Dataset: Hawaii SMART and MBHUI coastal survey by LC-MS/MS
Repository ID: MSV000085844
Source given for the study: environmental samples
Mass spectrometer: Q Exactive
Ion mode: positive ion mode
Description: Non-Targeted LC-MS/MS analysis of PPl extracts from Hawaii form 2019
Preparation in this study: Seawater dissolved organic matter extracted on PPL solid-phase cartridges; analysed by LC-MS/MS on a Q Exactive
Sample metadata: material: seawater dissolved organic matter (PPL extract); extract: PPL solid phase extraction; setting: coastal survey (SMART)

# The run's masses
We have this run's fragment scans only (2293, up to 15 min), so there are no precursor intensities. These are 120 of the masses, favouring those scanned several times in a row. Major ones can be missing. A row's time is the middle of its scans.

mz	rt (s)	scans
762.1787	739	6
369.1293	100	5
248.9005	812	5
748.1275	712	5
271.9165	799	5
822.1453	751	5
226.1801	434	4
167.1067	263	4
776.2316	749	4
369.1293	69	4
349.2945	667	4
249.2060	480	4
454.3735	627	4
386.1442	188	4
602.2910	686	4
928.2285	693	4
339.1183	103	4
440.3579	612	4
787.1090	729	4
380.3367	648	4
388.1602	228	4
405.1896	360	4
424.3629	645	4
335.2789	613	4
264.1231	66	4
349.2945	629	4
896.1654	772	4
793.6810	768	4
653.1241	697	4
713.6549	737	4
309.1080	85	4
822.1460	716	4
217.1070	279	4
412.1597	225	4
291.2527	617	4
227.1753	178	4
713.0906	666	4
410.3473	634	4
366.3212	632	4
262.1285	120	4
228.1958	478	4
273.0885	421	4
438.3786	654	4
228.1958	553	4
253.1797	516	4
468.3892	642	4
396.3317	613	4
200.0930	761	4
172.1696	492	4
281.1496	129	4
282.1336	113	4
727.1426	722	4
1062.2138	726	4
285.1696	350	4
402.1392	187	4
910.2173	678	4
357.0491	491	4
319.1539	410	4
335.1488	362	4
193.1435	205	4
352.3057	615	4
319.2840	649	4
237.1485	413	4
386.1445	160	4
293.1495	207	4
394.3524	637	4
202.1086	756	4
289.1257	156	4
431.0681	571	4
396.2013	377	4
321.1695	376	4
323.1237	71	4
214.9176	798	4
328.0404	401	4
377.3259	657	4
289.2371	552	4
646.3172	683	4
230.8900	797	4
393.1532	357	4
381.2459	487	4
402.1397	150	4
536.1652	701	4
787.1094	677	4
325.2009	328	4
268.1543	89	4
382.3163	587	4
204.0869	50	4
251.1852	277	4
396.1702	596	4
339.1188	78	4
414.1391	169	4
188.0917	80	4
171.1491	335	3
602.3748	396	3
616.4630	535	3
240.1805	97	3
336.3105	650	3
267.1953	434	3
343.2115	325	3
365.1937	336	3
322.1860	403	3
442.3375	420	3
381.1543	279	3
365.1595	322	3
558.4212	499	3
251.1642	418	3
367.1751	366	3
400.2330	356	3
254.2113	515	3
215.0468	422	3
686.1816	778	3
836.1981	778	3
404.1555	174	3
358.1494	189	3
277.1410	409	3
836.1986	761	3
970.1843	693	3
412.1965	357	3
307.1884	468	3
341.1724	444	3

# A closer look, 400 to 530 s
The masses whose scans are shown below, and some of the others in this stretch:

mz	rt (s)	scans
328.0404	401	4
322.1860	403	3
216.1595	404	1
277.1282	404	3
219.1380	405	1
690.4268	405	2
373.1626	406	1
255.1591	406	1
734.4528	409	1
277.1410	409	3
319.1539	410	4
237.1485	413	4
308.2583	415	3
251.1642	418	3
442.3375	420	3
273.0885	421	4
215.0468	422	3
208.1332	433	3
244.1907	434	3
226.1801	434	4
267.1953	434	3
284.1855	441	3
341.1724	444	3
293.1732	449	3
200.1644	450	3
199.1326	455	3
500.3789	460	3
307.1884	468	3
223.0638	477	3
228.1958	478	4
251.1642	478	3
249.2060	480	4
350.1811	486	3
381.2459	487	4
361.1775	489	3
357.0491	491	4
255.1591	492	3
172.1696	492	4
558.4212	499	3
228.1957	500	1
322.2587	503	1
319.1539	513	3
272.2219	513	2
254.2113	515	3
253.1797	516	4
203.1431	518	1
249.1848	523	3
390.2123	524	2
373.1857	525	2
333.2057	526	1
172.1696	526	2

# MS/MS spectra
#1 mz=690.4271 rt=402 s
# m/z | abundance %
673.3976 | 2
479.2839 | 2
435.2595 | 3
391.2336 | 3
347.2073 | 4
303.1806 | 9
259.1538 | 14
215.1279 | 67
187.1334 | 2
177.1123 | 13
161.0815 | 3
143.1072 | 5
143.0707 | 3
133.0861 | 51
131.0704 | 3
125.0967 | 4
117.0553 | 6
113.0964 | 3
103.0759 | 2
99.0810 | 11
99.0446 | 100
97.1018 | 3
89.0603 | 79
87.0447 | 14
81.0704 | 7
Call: Likely formula C31H60O15 ([M+NH4]+, ion C31H64NO15+). Estimated probability 0.96.
Candidates for C31H60O15 [M+NH4]+, with the chance of each: C#CCOCCOCCOCCOCCOCCOCCOCCOCCOCCOCCOCCOCCOCCOCCO 0.19; C=CC(=O)OCCOCCOCCOCCOCCOCCOCCOCCOCCOCCOCCOCCOCCOCC 0.06; something else 0.75
Assigned peaks: 81.0704 = C6H9+; 87.0447 = C4H7O2+; 89.0603 = C4H9O2+; 99.0446 = C5H7O2+; 99.0810 = C6H11O+; 117.0553 = C5H9O3+; 125.0967 = C8H13O+; 133.0861 = C6H13O3+; 143.1072 = C8H15O2+; 177.1123 = C8H17O4+; 215.1279 = C11H19O4+; 259.1538 = C13H23O5+; 303.1806 = C15H27O6+; 347.2073 = C17H31O7+

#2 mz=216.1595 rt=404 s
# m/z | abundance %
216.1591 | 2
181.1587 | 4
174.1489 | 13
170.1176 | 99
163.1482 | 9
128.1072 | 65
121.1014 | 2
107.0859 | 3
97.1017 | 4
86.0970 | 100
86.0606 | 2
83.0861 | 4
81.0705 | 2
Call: [M+H]+, C11H21NO3, CCCCN(CCC(=O)OCC)C(C)=O, Ethyl 3-(N-butylacetamido)propionate [level 2]. Belongs to Carboxylic acids and derivatives.
Assigned peaks: 86.0970 = C5H12N+; 128.1072 = C7H14NO+ (piece *CN(CCCC)C(C)=O); 170.1176 = C9H16NO2+; 174.1489 = C9H20NO2+; 216.1591 = C11H22NO3+ precursor

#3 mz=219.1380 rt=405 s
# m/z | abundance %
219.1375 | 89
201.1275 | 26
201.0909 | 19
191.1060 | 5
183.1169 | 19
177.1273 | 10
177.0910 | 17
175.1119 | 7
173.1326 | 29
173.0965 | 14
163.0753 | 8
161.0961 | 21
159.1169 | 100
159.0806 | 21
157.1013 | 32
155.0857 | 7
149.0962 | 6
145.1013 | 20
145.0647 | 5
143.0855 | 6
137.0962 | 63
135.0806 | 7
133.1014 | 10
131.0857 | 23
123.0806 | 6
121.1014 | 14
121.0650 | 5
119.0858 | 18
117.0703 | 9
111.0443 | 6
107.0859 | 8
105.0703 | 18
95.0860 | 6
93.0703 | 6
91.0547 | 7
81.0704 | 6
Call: Composition C14H19O2+; not identified further. Estimated probability 1.00.
Assigned peaks: 81.0704 = C6H9+; 91.0547 = C7H7+; 93.0703 = C7H9+; 95.0860 = C7H11+; 105.0703 = C8H9+; 107.0859 = C8H11+; 111.0443 = C6H7O2+; 117.0703 = C9H9+; 119.0858 = C9H11+; 121.0650 = C8H9O+; 121.1014 = C9H13+; 123.0806 = C8H11O+; 131.0857 = C10H11+; 133.1014 = C10H13+; 135.0806 = C9H11O+; 137.0962 = C9H13O+; 143.0855 = C11H11+; 145.0647 = C10H9O+; 145.1013 = C11H13+; 149.0962 = C10H13O+; 155.0857 = C12H11+; 157.1013 = C12H13+; 159.0806 = C11H11O+; 159.1169 = C12H15+; 161.0961 = C11H13O+; 163.0753 = C10H11O2+; 173.0965 = C12H13O+; 173.1326 = C13H17+; 175.1119 = C12H15O+; 177.0910 = C11H13O2+; 177.1273 = C12H17O+; 183.1169 = C14H15+; 201.1275 = C14H17O+; 219.1375 = C14H19O2+ precursor

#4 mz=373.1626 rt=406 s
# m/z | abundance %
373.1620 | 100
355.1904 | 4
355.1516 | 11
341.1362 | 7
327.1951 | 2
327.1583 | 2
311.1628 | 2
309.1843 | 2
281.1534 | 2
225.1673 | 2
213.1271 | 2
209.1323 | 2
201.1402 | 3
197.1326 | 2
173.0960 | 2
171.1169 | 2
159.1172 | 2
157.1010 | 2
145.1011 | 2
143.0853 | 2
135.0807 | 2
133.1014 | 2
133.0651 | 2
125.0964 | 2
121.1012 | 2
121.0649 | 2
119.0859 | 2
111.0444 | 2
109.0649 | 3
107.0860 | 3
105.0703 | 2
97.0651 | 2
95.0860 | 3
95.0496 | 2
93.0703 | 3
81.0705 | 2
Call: Likely formula C19H26O6 ([M+Na]+, ion C19H26NaO6+). Estimated probability 0.93.
Assigned peaks: 81.0705 = C6H9+; 93.0703 = C7H9+; 95.0496 = C6H7O+; 95.0860 = C7H11+; 97.0651 = C6H9O+; 105.0703 = C8H9+; 107.0860 = C8H11+; 109.0649 = C7H9O+; 111.0444 = C6H7O2+; 119.0859 = C9H11+; 121.0649 = C8H9O+; 121.1012 = C9H13+; 125.0964 = C8H13O+; 133.0651 = C9H9O+; 133.1014 = C10H13+; 135.0807 = C9H11O+; 143.0853 = C11H11+; 145.1011 = C11H13+; 157.1010 = C12H13+; 159.1172 = C12H15+; 171.1169 = C13H15+; 173.0960 = C12H13O+; 197.1326 = C15H17+; 209.1323 = C16H17+; 213.1271 = C15H17O+; 281.1534 = C19H21O2+; 311.1628 = C18H24NaO3+; 327.1583 = C18H24NaO4+; 341.1362 = C18H22NaO5+; 355.1516 = C19H24NaO5+; 373.1620 = C19H26NaO6+ precursor

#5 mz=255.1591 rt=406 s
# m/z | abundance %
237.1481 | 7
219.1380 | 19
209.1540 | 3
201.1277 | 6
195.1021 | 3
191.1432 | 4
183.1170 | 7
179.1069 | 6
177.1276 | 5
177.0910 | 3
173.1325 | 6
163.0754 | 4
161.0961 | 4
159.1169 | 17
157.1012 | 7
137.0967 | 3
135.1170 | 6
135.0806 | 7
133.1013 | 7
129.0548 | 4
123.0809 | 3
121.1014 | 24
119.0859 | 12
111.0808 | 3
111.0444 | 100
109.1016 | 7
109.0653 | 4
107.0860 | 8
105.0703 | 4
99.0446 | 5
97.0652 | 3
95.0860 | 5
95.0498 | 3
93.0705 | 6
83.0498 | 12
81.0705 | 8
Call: Likely formula C14H22O4 ([M+H]+, ion C14H23O4+). Estimated probability 0.97.
Assigned peaks: 81.0705 = C6H9+; 83.0498 = C5H7O+; 93.0705 = C7H9+; 95.0860 = C7H11+; 99.0446 = C5H7O2+; 105.0703 = C8H9+; 107.0860 = C8H11+; 109.1016 = C8H13+; 111.0444 = C6H7O2+; 119.0859 = C9H11+; 121.1014 = C9H13+; 133.1013 = C10H13+; 135.0806 = C9H11O+; 135.1170 = C10H15+; 157.1012 = C12H13+; 159.1169 = C12H15+; 161.0961 = C11H13O+; 173.1325 = C13H17+; 177.1276 = C12H17O+; 179.1069 = C11H15O2+; 183.1170 = C14H15+; 201.1277 = C14H17O+; 219.1380 = C14H19O2+

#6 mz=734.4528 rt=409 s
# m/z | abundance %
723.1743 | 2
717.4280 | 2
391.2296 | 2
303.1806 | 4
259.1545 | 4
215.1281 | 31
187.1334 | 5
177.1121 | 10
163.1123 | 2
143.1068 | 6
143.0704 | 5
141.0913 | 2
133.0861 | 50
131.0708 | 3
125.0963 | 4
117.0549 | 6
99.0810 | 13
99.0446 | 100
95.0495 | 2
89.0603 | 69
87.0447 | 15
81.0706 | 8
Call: Likely formula C33H64O16 ([M+NH4]+, ion C33H68NO16+). Estimated probability 0.96.
Assigned peaks: 81.0706 = C6H9+; 87.0447 = C4H7O2+; 89.0603 = C4H9O2+; 99.0446 = C5H7O2+; 99.0810 = C6H11O+; 117.0549 = C5H9O3+; 133.0861 = C6H13O3+; 143.0704 = C7H11O3+; 143.1068 = C8H15O2+; 177.1121 = C8H17O4+; 187.1334 = C10H19O3+; 215.1281 = C11H19O4+; 303.1806 = C15H27O6+

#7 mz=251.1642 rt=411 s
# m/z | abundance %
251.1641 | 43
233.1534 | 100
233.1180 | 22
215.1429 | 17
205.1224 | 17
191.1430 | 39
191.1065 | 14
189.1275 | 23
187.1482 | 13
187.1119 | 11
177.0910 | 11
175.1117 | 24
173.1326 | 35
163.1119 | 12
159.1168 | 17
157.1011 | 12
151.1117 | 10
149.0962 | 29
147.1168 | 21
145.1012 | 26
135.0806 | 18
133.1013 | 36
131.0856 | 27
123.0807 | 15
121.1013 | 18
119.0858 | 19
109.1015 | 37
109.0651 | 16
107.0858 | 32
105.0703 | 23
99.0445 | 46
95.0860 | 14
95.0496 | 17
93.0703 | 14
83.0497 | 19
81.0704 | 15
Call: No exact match. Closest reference: 5-hydroxyculmorin, CC1(C)C(O)CCC2(C)C3C(O)CC2(C)C(O)C31 ([M+H-H2O]+ 237.1849), shifted by +13.9793 (+O -H2). That gives C15H23O3+. The scaffold is a hypothesis.
Assigned peaks: 81.0704 = C6H9+; 83.0497 = C5H7O+; 93.0703 = C7H9+; 95.0496 = C6H7O+; 95.0860 = C7H11+; 99.0445 = C5H7O2+; 105.0703 = C8H9+; 107.0858 = C8H11+; 109.0651 = C7H9O+; 109.1015 = C8H13+; 119.0858 = C9H11+; 121.1013 = C9H13+; 123.0807 = C8H11O+; 131.0856 = C10H11+; 133.1013 = C10H13+; 135.0806 = C9H11O+; 145.1012 = C11H13+; 147.1168 = C11H15+; 149.0962 = C10H13O+; 151.1117 = C10H15O+; 159.1168 = C12H15+; 163.1119 = C11H15O+; 173.1326 = C13H17+; 175.1117 = C12H15O+; 177.0910 = C11H13O2+; 187.1119 = C13H15O+; 189.1275 = C13H17O+; 191.1065 = C12H15O2+; 191.1430 = C13H19O+; 215.1429 = C15H19O+; 233.1534 = C15H21O2+; 251.1641 = C15H23O3+ precursor

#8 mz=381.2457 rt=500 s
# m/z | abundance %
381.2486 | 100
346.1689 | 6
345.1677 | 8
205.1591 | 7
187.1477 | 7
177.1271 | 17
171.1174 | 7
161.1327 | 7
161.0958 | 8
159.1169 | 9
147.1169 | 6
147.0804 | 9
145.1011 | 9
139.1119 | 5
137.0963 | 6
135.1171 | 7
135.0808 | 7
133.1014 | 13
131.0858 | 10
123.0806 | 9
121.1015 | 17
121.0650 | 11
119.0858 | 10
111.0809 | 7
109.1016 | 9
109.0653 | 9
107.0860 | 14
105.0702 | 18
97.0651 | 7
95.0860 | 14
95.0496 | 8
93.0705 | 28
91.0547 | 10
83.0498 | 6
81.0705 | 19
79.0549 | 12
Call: Fragments with one fitting formula: 171.1174 C13H15+, 161.1327 C12H17+, 159.1169 C12H15+, 147.1169 C11H15+, 147.0804 C10H11O+, 145.1011 C11H13+, 139.1119 C9H15O+, 137.0963 C9H13O+, 135.1171 C10H15+, 135.0808 C9H11O+, 133.1014 C10H13+, 131.0858 C10H11+, 123.0806 C8H11O+, 121.1015 C9H13+, 121.0650 C8H9O+, 119.0858 C9H11+, 111.0809 C7H11O+, 109.1016 C8H13+, 109.0653 C7H9O+, 107.0860 C8H11+, 105.0702 C8H9+, 97.0651 C6H9O+, 95.0860 C7H11+, 95.0496 C6H7O+, 93.0705 C7H9+, 91.0547 C7H7+, 83.0498 C5H7O+, 81.0705 C6H9+, 79.0549 C6H7+. Commonly read as 91.0547 (benzyl or tropylium), though other structures fit.

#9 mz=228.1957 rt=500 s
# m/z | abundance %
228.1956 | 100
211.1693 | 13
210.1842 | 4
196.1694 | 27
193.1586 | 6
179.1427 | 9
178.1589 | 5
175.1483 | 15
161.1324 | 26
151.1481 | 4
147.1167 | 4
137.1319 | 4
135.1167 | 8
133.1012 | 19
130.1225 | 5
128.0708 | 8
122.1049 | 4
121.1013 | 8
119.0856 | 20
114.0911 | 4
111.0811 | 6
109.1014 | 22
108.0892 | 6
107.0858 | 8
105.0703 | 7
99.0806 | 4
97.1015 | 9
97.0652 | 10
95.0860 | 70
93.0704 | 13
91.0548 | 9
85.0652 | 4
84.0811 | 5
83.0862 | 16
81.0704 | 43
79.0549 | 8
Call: Likely formula C13H25NO2 ([M+H]+, ion C13H26NO2+). Estimated probability 0.89.
Assigned peaks: 79.0549 = C6H7+; 81.0704 = C6H9+; 83.0862 = C6H11+; 84.0811 = C5H10N+; 85.0652 = C5H9O+; 91.0548 = C7H7+; 93.0704 = C7H9+; 95.0860 = C7H11+; 97.0652 = C6H9O+; 97.1015 = C7H13+; 99.0806 = C6H11O+; 105.0703 = C8H9+; 107.0858 = C8H11+; 109.1014 = C8H13+; 111.0811 = C7H11O+; 114.0911 = C6H12NO+; 119.0856 = C9H11+; 121.1013 = C9H13+; 128.0708 = C6H10NO2+; 130.1225 = C7H16NO+; 133.1012 = C10H13+; 135.1167 = C10H15+; 137.1319 = C10H17+; 147.1167 = C11H15+; 151.1481 = C11H19+; 161.1324 = C12H17+; 175.1483 = C13H19+; 178.1589 = C12H20N+; 179.1427 = C12H19O+; 193.1586 = C13H21O+; 196.1694 = C12H22NO+; 211.1693 = C13H23O2+; 228.1956 = C13H26NO2+ precursor

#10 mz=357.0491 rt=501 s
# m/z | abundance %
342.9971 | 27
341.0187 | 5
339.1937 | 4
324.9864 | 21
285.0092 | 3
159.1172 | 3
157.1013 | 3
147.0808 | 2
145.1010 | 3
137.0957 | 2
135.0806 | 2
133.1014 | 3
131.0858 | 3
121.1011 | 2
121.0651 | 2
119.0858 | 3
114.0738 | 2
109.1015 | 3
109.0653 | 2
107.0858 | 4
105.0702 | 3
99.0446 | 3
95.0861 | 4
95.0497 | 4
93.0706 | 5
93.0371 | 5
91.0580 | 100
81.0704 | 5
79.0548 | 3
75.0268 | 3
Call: Fragments with one fitting formula: 81.0704 C6H9+. Formula candidates: C15H18ClN2O2S2+ 0.14.

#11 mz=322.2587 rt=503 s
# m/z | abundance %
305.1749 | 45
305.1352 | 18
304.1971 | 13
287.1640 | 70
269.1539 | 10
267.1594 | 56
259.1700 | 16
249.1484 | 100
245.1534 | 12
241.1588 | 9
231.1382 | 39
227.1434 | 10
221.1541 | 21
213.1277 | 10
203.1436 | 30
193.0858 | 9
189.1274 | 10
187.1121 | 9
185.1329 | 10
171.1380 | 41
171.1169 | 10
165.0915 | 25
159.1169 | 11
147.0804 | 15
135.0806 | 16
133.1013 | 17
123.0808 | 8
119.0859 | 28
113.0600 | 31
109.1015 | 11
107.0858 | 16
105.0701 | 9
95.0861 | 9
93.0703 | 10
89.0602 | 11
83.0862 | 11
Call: Ion formula probably C16H36NO5+. This scan alone may not settle the call. Much of the strong signal is not assigned to this ion.

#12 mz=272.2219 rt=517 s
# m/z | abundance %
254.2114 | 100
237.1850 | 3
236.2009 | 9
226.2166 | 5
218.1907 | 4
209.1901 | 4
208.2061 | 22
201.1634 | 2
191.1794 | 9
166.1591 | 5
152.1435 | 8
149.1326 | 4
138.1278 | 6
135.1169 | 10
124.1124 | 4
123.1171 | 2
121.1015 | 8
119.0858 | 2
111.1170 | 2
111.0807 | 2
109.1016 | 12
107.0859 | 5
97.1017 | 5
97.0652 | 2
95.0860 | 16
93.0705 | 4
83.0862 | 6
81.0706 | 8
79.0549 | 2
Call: Likely formula C15H29NO3 ([M+H]+, ion C15H30NO3+). Estimated probability 0.98.
Candidates for C15H29NO3 [M+H]+, with the chance of each: 15-amino-15-oxopentadecanoic acid, NC(=O)CCCCCCCCCCCCCC(=O)O (in silico) 0.16; something else 0.84
Assigned peaks: 81.0706 = C6H9+; 83.0862 = C6H11+; 95.0860 = C7H11+; 97.1017 = C7H13+; 107.0859 = C8H11+; 109.1016 = C8H13+; 121.1015 = C9H13+; 124.1124 = C8H14N+; 135.1169 = C10H15+; 138.1278 = C9H16N+; 152.1435 = C10H18N+; 166.1591 = C11H20N+; 191.1794 = C14H23+; 208.2061 = C14H26N+; 209.1901 = C14H25O+; 226.2166 = C14H28NO+; 236.2009 = C15H26NO+; 254.2114 = C15H28NO2+

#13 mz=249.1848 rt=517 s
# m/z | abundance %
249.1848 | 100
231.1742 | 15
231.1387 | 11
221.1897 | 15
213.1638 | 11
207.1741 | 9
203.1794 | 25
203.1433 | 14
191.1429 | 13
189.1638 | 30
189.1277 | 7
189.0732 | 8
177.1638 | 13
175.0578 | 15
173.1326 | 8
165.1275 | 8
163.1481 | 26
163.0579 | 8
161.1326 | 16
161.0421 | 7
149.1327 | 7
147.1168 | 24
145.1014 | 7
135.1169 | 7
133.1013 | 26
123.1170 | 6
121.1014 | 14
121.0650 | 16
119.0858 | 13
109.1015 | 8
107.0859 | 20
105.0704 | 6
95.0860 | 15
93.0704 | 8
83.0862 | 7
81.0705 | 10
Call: Composition C16H25O2+; not identified further. Estimated probability 1.00.
Assigned peaks: 81.0705 = C6H9+; 83.0862 = C6H11+; 93.0704 = C7H9+; 95.0860 = C7H11+; 105.0704 = C8H9+; 107.0859 = C8H11+; 109.1015 = C8H13+; 119.0858 = C9H11+; 121.0650 = C8H9O+; 121.1014 = C9H13+; 123.1170 = C9H15+; 133.1013 = C10H13+; 135.1169 = C10H15+; 145.1014 = C11H13+; 147.1168 = C11H15+; 149.1327 = C11H17+; 161.1326 = C12H17+; 163.1481 = C12H19+; 165.1275 = C11H17O+; 173.1326 = C13H17+; 177.1638 = C13H21+; 189.1277 = C13H17O+; 189.1638 = C14H21+; 191.1429 = C13H19O+; 203.1433 = C14H19O+; 203.1794 = C15H23+; 207.1741 = C14H23O+; 213.1638 = C16H21+; 221.1897 = C15H25O+; 231.1742 = C16H23O+; 249.1848 = C16H25O2+ precursor

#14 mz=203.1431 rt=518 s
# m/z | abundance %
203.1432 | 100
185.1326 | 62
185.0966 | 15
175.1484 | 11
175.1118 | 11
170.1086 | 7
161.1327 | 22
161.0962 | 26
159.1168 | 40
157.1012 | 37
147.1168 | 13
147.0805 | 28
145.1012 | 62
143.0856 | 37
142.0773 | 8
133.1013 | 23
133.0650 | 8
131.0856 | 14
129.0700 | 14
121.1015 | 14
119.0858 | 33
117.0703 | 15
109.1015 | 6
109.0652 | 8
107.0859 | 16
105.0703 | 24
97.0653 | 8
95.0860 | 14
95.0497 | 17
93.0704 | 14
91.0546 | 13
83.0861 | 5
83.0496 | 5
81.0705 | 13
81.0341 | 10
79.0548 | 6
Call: Composition C14H19O+; not identified further. Estimated probability 1.00.
Assigned peaks: 79.0548 = C6H7+; 81.0341 = C5H5O+; 81.0705 = C6H9+; 83.0496 = C5H7O+; 83.0861 = C6H11+; 91.0546 = C7H7+; 93.0704 = C7H9+; 95.0497 = C6H7O+; 95.0860 = C7H11+; 97.0653 = C6H9O+; 105.0703 = C8H9+; 107.0859 = C8H11+; 109.0652 = C7H9O+; 109.1015 = C8H13+; 117.0703 = C9H9+; 119.0858 = C9H11+; 121.1015 = C9H13+; 129.0700 = C10H9+; 131.0856 = C10H11+; 133.0650 = C9H9O+; 133.1013 = C10H13+; 142.0773 = C11H10+•; 143.0856 = C11H11+; 145.1012 = C11H13+; 147.0805 = C10H11O+; 147.1168 = C11H15+; 157.1012 = C12H13+; 159.1168 = C12H15+; 161.0962 = C11H13O+; 161.1327 = C12H17+; 170.1086 = C13H14+•; 175.1118 = C12H15O+; 175.1484 = C13H19+; 185.1326 = C14H17+; 203.1432 = C14H19O+ precursor

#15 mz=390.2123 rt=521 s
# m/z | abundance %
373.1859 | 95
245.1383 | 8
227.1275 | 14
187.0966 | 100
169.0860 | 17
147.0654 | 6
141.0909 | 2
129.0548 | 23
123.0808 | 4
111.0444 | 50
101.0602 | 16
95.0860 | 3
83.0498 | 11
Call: Composition C18H32NO8+; not identified further. Estimated probability 1.00. Likely class: Carboxylic acids and derivatives.
Assigned peaks: 83.0498 = C5H7O+; 101.0602 = C5H9O2+; 111.0444 = C6H7O2+; 123.0808 = C8H11O+; 129.0548 = C6H9O3+; 147.0654 = C6H11O4+; 169.0860 = C9H13O3+; 187.0966 = C9H15O4+; 227.1275 = C12H19O4+; 245.1383 = C12H21O5+; 373.1859 = C18H29O8+

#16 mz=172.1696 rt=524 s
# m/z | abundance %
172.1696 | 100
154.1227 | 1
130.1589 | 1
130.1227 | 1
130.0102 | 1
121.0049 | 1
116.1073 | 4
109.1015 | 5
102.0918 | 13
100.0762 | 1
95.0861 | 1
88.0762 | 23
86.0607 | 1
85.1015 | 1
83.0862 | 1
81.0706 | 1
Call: Likely formula C10H21NO ([M+H]+, ion C10H22NO+). Estimated probability 0.99.
Candidates for C10H21NO [M+H]+, with the chance of each: Decanamide, CCCCCCCCCC(N)=O 0.20; something else 0.80
Assigned peaks: 85.1015 = C6H13+; 88.0762 = C4H10NO+; 95.0861 = C7H11+; 100.0762 = C5H10NO+; 102.0918 = C5H12NO+; 109.1015 = C8H13+; 116.1073 = C6H14NO+; 130.1589 = C8H20N+; 172.1696 = C10H22NO+ precursor

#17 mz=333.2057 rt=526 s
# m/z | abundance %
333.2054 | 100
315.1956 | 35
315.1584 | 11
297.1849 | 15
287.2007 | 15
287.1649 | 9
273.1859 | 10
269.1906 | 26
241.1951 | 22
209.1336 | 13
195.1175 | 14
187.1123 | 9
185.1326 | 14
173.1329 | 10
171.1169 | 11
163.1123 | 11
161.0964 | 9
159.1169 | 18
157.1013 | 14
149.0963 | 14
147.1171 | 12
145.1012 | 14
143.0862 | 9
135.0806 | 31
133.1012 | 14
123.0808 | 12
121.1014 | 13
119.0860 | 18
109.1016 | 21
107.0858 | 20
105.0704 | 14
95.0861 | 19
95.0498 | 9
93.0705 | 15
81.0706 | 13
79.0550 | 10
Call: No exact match. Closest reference: 12,15-dihydroxy-7-methyl-8-oxabicyclo[11.3.0]hexadeca-2,10-dien-9-one, CC1CCCC=CC2CC(O)CC2C(O)C=CC(=O)O1 ([M+H-H2O]+ 263.1642), shifted by +70.0419 (+C4H6O). That gives C20H29O4+. The scaffold is a hypothesis.
Assigned peaks: 79.0550 = C6H7+; 81.0706 = C6H9+; 93.0705 = C7H9+; 95.0498 = C6H7O+; 95.0861 = C7H11+; 105.0704 = C8H9+; 107.0858 = C8H11+; 109.1016 = C8H13+; 119.0860 = C9H11+; 121.1014 = C9H13+; 133.1012 = C10H13+; 143.0862 = C11H11+; 145.1012 = C11H13+; 147.1171 = C11H15+; 149.0963 = C10H13O+; 157.1013 = C12H13+; 159.1169 = C12H15+; 161.0964 = C11H13O+; 163.1123 = C11H15O+; 171.1169 = C13H15+; 173.1329 = C13H17+; 185.1326 = C14H17+; 187.1123 = C13H15O+; 269.1906 = C19H25O+; 273.1859 = C18H25O2+; 287.2007 = C19H27O2+; 297.1849 = C20H25O2+; 315.1956 = C20H27O3+; 333.2054 = C20H29O4+ precursor

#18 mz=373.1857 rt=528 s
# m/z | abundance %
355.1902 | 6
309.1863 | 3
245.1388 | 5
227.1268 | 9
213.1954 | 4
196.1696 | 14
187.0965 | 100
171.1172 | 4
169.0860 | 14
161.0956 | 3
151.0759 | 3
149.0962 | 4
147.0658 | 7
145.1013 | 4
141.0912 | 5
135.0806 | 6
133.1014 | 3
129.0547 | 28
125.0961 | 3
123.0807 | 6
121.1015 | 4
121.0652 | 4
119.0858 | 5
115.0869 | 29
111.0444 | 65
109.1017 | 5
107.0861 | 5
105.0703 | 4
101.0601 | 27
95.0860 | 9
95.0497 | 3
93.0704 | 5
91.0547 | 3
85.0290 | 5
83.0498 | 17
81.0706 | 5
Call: Composition C18H29O8+; not identified further. Estimated probability 0.96.
Assigned peaks: 81.0706 = C6H9+; 83.0498 = C5H7O+; 85.0290 = C4H5O2+; 93.0704 = C7H9+; 95.0860 = C7H11+; 101.0601 = C5H9O2+; 107.0861 = C8H11+; 109.1017 = C8H13+; 111.0444 = C6H7O2+; 119.0858 = C9H11+; 121.1015 = C9H13+; 123.0807 = C8H11O+; 129.0547 = C6H9O3+; 135.0806 = C9H11O+; 141.0912 = C8H13O2+; 147.0658 = C6H11O4+; 169.0860 = C9H13O3+; 187.0965 = C9H15O4+; 245.1388 = C12H21O5+

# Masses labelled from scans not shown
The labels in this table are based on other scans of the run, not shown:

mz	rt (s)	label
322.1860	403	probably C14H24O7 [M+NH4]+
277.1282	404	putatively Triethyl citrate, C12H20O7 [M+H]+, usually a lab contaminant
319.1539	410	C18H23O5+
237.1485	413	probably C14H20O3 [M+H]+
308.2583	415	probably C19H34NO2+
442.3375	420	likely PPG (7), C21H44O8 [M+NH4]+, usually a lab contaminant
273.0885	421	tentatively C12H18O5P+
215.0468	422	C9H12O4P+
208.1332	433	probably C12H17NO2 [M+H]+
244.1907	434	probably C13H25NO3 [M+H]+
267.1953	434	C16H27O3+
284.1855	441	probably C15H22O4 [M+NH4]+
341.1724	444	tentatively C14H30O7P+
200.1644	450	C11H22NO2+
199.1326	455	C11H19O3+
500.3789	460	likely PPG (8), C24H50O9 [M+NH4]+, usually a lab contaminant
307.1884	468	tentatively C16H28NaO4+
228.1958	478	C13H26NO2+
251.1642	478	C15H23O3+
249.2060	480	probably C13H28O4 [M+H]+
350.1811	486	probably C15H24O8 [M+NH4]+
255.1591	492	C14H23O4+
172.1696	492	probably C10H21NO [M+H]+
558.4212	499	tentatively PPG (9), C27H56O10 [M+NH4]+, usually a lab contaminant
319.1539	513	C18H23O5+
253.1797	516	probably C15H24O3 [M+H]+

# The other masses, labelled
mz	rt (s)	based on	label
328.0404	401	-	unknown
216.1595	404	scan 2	putatively Ethyl 3-(N-butylacetamido)propionate, C11H21NO3 [M+H]+
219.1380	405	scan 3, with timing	probably [M+H-2H2O]+ of the molecule that gives 255.1591 (C14H22O4)
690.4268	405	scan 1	probably C31H60O15 [M+NH4]+, in a PEG-type series, so probably a contaminant
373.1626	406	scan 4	probably C19H26O6 [M+Na]+
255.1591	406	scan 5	probably C14H22O4 [M+H]+
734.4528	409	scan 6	probably C33H64O16 [M+NH4]+, in a PEG-type series, so probably a contaminant
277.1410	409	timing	probably [M+Na]+ of the molecule that gives 255.1591 (C14H22O4)
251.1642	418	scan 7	C15H23O3+
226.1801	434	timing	probably [M+H-H2O]+ of the molecule that gives 244.1907 (C13H25NO3)
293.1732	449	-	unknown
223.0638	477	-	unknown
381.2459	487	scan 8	unknown
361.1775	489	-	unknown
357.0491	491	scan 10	unknown
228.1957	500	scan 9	probably C13H25NO2 [M+H]+
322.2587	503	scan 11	tentatively C16H36NO5+ (the spectrum may be mixed)
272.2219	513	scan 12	probably C15H29NO3 [M+H]+
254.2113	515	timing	probably [M+H-H2O]+ of the molecule that gives 272.2219 (C15H29NO3)
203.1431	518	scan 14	C14H19O+
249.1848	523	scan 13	C16H25O2+
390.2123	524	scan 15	C18H32NO8+
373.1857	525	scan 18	C18H29O8+
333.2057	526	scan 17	C20H29O4+
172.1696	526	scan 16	probably C10H21NO [M+H]+

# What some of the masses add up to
- At 406 s, 3 masses probably come from one molecule, C14H22O4: 255.1591 [M+H]+, 277.1410 [M+Na]+ and 219.1380 [M+H-2H2O]+.
- At 434 s, 2 masses probably come from one molecule, C13H25NO3: 244.1907 [M+H]+ and 226.1801 [M+H-H2O]+.
- At 513 s, 2 masses probably come from one molecule, C15H29NO3: 272.2219 [M+H]+ and 254.2113 [M+H-H2O]+.